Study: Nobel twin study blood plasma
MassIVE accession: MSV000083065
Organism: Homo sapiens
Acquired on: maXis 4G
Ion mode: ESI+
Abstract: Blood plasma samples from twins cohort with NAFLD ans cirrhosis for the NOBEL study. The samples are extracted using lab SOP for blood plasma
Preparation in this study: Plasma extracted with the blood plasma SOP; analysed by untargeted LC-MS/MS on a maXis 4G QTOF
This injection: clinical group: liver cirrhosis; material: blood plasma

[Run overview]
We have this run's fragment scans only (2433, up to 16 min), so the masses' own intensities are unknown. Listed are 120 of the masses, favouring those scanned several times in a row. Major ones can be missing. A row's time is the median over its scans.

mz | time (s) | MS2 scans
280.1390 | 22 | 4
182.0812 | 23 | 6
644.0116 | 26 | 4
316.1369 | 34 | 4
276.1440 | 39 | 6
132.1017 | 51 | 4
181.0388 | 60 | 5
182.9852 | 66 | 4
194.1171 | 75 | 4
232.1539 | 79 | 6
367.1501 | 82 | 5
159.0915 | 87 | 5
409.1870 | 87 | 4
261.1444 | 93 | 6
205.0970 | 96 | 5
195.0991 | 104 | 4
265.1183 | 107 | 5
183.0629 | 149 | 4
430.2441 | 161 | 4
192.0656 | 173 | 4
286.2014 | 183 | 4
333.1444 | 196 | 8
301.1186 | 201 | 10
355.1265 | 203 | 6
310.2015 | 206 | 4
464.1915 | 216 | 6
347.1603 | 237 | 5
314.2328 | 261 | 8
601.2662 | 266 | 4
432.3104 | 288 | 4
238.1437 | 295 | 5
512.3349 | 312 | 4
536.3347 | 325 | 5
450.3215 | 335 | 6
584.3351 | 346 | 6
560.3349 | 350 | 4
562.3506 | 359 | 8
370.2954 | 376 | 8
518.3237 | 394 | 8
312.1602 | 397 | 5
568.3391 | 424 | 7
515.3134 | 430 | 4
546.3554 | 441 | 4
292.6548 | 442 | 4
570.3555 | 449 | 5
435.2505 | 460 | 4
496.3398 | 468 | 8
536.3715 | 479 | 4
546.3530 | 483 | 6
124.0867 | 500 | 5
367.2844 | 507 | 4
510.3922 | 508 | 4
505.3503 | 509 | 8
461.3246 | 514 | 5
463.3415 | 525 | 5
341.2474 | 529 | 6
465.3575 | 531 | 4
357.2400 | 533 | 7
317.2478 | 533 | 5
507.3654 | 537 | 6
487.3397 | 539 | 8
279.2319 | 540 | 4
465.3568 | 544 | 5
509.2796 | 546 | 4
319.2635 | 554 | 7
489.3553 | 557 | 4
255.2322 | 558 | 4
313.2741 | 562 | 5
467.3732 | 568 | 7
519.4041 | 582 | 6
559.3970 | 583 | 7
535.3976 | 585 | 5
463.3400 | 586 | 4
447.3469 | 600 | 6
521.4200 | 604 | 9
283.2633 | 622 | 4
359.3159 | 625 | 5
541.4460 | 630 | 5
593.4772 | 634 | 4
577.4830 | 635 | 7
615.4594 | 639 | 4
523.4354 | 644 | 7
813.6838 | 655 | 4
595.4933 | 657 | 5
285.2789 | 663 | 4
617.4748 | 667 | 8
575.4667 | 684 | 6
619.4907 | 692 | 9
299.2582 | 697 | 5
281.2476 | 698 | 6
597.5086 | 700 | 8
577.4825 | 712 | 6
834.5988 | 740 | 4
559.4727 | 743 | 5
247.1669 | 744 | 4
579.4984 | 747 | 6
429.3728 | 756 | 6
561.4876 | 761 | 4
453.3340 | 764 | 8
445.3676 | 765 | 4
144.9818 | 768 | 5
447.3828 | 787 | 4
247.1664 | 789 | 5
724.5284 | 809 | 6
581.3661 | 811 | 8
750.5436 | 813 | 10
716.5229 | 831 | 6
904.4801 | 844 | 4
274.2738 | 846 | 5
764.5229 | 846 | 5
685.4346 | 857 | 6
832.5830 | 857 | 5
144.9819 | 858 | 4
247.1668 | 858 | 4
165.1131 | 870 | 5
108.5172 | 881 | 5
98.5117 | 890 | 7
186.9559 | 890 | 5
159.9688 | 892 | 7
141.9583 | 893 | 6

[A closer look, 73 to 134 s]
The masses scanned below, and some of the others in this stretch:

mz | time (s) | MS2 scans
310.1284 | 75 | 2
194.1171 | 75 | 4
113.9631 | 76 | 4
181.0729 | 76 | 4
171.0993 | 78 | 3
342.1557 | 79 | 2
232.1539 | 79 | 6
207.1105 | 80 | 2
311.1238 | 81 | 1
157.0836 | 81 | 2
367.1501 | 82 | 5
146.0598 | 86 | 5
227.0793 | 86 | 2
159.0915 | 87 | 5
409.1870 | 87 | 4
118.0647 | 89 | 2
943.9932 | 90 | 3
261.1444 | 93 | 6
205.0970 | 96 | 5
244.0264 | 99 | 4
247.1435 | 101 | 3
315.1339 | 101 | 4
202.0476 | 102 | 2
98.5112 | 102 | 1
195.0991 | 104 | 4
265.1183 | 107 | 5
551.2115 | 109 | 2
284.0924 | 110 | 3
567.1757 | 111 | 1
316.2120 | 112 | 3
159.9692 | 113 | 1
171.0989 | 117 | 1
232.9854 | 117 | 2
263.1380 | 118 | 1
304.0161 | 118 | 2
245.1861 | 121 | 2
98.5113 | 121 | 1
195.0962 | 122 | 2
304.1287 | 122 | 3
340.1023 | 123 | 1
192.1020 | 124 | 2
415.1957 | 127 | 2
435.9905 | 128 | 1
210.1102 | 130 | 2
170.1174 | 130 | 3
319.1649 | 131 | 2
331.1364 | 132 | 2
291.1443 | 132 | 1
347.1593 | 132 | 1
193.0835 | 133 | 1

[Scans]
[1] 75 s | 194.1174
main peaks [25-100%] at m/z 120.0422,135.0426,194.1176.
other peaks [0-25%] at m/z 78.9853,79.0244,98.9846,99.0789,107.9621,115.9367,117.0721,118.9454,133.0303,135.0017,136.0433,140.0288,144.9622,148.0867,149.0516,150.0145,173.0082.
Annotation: Tentative composition C11H16NO2+.

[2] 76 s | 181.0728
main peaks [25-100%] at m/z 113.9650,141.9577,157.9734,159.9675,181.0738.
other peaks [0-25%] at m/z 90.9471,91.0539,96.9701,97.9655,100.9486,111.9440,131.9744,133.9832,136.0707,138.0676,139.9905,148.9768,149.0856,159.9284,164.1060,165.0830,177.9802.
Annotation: Losses from the precursor: HNCO to 138.0676. Low-mass fragments fit 91.0539 C7H7+.

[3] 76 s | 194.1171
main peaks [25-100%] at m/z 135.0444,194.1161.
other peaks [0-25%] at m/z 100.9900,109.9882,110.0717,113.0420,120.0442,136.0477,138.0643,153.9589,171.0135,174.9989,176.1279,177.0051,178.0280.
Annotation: Ion C11H16NO2+, likely [M+H]+ of C11H15NO2; structure open.

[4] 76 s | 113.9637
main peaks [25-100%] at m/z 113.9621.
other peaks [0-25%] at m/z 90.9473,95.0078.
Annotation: Likely iron adduct ion: FeC2H4NO+. A better scan would help confirm this. Estimated probability 0.94.

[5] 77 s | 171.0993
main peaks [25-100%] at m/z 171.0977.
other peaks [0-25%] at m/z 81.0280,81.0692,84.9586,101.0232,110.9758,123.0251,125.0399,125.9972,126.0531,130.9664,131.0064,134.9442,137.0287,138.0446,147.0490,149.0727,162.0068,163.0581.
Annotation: Low-mass fragments fit 81.0692 C6H9+.

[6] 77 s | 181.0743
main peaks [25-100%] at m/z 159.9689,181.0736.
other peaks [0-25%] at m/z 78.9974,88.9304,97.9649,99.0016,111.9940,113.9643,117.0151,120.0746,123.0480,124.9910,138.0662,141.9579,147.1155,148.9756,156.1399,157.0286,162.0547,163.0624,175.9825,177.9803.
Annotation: Reads as inorganic or metal-containing ion. A better scan would help confirm this. Estimated probability 0.78.

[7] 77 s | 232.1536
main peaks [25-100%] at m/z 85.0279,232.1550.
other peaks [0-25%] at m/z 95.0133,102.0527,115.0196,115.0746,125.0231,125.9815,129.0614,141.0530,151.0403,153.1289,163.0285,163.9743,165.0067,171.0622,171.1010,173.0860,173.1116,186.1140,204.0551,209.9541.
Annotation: Composition C11H22NO4+; not identified further. A better scan would help confirm this.

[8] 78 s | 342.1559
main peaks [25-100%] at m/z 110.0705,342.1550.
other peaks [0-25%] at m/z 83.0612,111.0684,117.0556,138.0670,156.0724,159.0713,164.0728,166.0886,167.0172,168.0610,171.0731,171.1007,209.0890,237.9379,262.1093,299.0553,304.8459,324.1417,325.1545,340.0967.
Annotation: Composition C17H20N5O3+; not identified further.

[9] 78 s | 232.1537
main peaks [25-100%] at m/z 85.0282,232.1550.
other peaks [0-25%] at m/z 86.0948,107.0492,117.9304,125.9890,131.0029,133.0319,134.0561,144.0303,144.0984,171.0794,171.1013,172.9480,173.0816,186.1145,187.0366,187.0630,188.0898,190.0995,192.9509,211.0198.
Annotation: Tentative composition C11H22NO4+.

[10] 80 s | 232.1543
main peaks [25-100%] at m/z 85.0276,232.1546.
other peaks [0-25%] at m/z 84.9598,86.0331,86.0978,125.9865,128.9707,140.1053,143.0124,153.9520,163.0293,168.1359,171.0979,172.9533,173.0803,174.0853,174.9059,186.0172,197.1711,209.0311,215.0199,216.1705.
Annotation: Composition C11H22NO4+; not identified further.

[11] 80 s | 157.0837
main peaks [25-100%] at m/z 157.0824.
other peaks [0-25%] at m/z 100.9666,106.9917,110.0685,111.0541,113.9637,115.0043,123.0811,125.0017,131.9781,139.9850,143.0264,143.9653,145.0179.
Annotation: Tentative composition C6H14NaO3+. This spectrum alone may not be enough to confirm it.

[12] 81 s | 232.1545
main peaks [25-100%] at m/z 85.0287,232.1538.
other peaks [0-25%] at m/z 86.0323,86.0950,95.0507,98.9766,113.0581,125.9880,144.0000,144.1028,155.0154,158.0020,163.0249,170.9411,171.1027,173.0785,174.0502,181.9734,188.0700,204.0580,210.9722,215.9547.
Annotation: Composition C11H22NO4+; not identified further.

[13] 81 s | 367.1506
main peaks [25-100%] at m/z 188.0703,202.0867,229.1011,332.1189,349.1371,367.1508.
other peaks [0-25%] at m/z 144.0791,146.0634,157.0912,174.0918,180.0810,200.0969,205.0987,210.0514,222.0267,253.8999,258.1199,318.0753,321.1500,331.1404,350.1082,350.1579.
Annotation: Tentative composition C17H23N2O7+. A better scan would help confirm this.

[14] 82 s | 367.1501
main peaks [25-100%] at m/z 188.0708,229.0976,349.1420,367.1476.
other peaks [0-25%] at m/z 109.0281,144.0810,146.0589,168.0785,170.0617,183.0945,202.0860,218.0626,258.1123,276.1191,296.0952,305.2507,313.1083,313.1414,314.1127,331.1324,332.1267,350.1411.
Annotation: Ion C17H23N2O7+, likely [M+H]+ of C17H22N2O7; structure open. A better scan would help confirm this. Estimated probability 0.75.
Chance of each structure for C17H22N2O7 [M+H]+: 4% O=C(O)C(Cc1c[nH]c2ccccc12)NCC(=O)C(O)C(O)C(O)CO; 3% N-(1-Deoxy-1-fructosyl)tryptophan, O=C(O)C(Cc1c[nH]c2ccccc12)NCC1(O)OC(CO)C(O)C1O; 3% O=C(O)C(Cc1c[nH]c2ccccc12)NC1(CO)OC(CO)C(O)C1O; 90% none of these
Peak formulas, by exact mass: 367.1476 = C17H23N2O7+ (precursor); 258.1123 = C15H16NO3+; 229.0976 = C13H13N2O2+; 202.0860 = C12H12NO2+; 188.0708 = C11H10NO2+; 168.0785 = C9H12O3+•; 146.0589 = C9H8NO+; 144.0810 = C10H10N+; 109.0281 = C6H5O2+

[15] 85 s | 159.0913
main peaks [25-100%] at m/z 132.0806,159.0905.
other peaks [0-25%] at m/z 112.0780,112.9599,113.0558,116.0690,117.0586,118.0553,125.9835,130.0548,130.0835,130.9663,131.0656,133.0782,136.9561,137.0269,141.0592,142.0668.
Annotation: Ion C10H11N2+, likely [M+H]+ of C10H10N2; structure open. Estimated probability 0.80.
Peak formulas, by exact mass: 159.0905 = C10H11N2+ (precursor); 132.0806 = C9H10N+ (HCN lost)

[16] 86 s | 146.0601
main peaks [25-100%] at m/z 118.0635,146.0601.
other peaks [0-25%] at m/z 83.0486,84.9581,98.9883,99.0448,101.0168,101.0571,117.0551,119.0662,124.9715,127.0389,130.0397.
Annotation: Composition C9H8NO+; not identified further. A better scan would help confirm this.

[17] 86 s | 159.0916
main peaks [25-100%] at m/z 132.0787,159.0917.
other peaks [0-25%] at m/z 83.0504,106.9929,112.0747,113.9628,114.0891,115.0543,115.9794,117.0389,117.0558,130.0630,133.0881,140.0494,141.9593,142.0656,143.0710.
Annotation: Composition C10H11N2+; not identified further. A better scan would help confirm this.

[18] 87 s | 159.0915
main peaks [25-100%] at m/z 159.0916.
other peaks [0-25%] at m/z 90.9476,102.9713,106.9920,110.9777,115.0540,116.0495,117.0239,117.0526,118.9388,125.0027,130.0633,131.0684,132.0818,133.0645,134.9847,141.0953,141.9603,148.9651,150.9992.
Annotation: Ion C10H11N2+, likely [M+H]+ of C10H10N2; structure open.

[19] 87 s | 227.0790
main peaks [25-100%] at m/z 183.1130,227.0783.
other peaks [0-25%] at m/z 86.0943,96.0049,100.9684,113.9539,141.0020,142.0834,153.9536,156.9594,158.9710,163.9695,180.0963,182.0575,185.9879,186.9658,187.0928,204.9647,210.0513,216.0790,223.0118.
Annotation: Tentative composition C11H12N2NaO2+. This ion alone may not settle the call.

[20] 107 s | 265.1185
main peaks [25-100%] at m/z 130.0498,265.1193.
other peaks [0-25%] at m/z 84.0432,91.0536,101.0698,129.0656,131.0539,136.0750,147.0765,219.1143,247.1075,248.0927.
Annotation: [M+H]+ of Phenylacetylglutamine (C13H16N2O4); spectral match. N=C(O)CCC(N=C(O)Cc1ccccc1)C(=O)O. Belongs to Carboxylic acids and derivatives.
Peak formulas, by exact mass: 265.1193 = C13H17N2O4+ (precursor); 247.1075 = C13H15N2O3+ (H2O lost); 147.0765 = C5H11N2O3+; 136.0750 = C8H10NO+; 130.0498 = C5H8NO3+; 129.0656 = C5H9N2O2+; 101.0698 = C4H9N2O+; 91.0536 = C7H7+ benzyl/tropylium

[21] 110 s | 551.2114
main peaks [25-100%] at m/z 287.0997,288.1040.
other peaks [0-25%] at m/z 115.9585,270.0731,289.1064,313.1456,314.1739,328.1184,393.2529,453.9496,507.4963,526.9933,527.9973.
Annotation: Elutes with scan 20, and together they fit one molecule, C13H16N2O4, as [M+H]+ there and [2M+Na]+ here. That would make the ion C26H32N4NaO8+.
Peak formulas, by exact mass: 287.0997 = C13H16N2NaO4+; 270.0731 = C13H13NNaO4+

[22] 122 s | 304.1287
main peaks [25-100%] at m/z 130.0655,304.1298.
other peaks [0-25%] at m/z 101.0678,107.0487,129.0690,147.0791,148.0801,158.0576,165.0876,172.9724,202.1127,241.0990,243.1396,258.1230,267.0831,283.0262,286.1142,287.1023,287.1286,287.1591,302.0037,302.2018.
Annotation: Ion C15H18N3O4+, likely [M+H]+ of C15H17N3O4; structure open. Estimated probability 0.94. Likely class: Carboxylic acids and derivatives.
Chance of each structure for C15H17N3O4 [M+H]+: 35% indol-3-ylacetylglutamine, NC(=O)CCC(NC(=O)Cc1c[nH]c2ccccc12)C(=O)O; 65% none of these
Peak formulas, by exact mass: 304.1298 = C15H18N3O4+ (precursor); 287.1023 = C15H15N2O4+ (NH3 lost); 258.1230 = C14H16N3O2+ (CH2O2 lost); 165.0876 = C5H13N2O4+; 130.0655 = C9H8N+; 129.0690 = C10H9+; 107.0487 = C7H7O+

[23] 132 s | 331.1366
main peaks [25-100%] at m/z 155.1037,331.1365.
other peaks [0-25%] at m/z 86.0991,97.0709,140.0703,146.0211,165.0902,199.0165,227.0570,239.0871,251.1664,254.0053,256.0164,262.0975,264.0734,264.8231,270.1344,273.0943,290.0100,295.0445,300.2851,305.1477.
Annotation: Losses from the precursor: C6H8O6 to 155.1037. Low-mass fragments fit 140.0703 C7H10NO2+.

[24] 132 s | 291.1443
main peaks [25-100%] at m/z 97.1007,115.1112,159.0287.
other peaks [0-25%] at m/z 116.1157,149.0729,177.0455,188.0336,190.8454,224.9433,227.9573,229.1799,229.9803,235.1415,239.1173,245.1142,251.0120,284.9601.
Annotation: Losses from the precursor: C6H8O6 to 115.1112. Low-mass fragments fit 159.0287 C6H7O5+, 97.1007 C7H13+.

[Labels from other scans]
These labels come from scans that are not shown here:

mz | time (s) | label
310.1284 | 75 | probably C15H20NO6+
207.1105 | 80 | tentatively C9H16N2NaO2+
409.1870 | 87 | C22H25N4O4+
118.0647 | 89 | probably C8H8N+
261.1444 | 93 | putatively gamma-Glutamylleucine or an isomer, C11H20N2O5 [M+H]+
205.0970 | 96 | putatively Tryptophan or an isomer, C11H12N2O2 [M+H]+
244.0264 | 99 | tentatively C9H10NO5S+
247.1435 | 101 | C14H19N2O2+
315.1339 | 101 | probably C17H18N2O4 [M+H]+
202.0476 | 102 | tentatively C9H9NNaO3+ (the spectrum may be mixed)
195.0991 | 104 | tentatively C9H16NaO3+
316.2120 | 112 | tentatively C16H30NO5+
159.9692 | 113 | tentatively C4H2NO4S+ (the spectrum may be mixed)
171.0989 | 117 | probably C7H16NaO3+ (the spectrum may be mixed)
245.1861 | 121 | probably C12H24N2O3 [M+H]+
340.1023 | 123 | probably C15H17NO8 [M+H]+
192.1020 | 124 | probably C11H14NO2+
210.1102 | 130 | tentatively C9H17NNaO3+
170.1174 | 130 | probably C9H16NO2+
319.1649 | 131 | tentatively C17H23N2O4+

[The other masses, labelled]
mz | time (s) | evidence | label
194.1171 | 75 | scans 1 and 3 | probably C11H15NO2 [M+H]+
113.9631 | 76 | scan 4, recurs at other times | probably an iron adduct ion (perhaps background, or a peak's tail)
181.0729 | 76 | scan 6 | probably an inorganic or metal-containing ion
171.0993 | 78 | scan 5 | unassigned
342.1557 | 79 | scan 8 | probably C17H20N5O3+
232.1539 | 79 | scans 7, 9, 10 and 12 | probably C11H22NO4+
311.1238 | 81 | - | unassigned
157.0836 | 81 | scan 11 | tentatively C6H14NaO3+
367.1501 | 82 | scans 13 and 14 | probably C17H22N2O7 [M+H]+
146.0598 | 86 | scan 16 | probably C9H8NO+
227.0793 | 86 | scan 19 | tentatively C11H12N2NaO2+
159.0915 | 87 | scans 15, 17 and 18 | probably C10H10N2 [M+H]+
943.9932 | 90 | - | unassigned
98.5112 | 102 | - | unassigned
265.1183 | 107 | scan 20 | putatively Phenylacetylglutamine, C13H16N2O4 [M+H]+
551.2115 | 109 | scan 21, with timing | probably [2M+Na]+ of the molecule that gives 265.1183 (putatively Phenylacetylglutamine)
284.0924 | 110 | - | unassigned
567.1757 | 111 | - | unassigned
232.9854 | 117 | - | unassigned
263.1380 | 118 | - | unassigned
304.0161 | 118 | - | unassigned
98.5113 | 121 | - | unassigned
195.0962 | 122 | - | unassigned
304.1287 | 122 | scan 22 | probably C15H17N3O4 [M+H]+
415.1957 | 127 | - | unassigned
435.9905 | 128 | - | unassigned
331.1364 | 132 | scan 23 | unassigned
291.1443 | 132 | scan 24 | unassigned
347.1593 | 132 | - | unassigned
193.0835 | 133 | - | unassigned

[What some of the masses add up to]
- At 107 s, 2 masses probably come from one molecule, putatively Phenylacetylglutamine (C13H16N2O4): 265.1183 [M+H]+ and 551.2115 [2M+Na]+.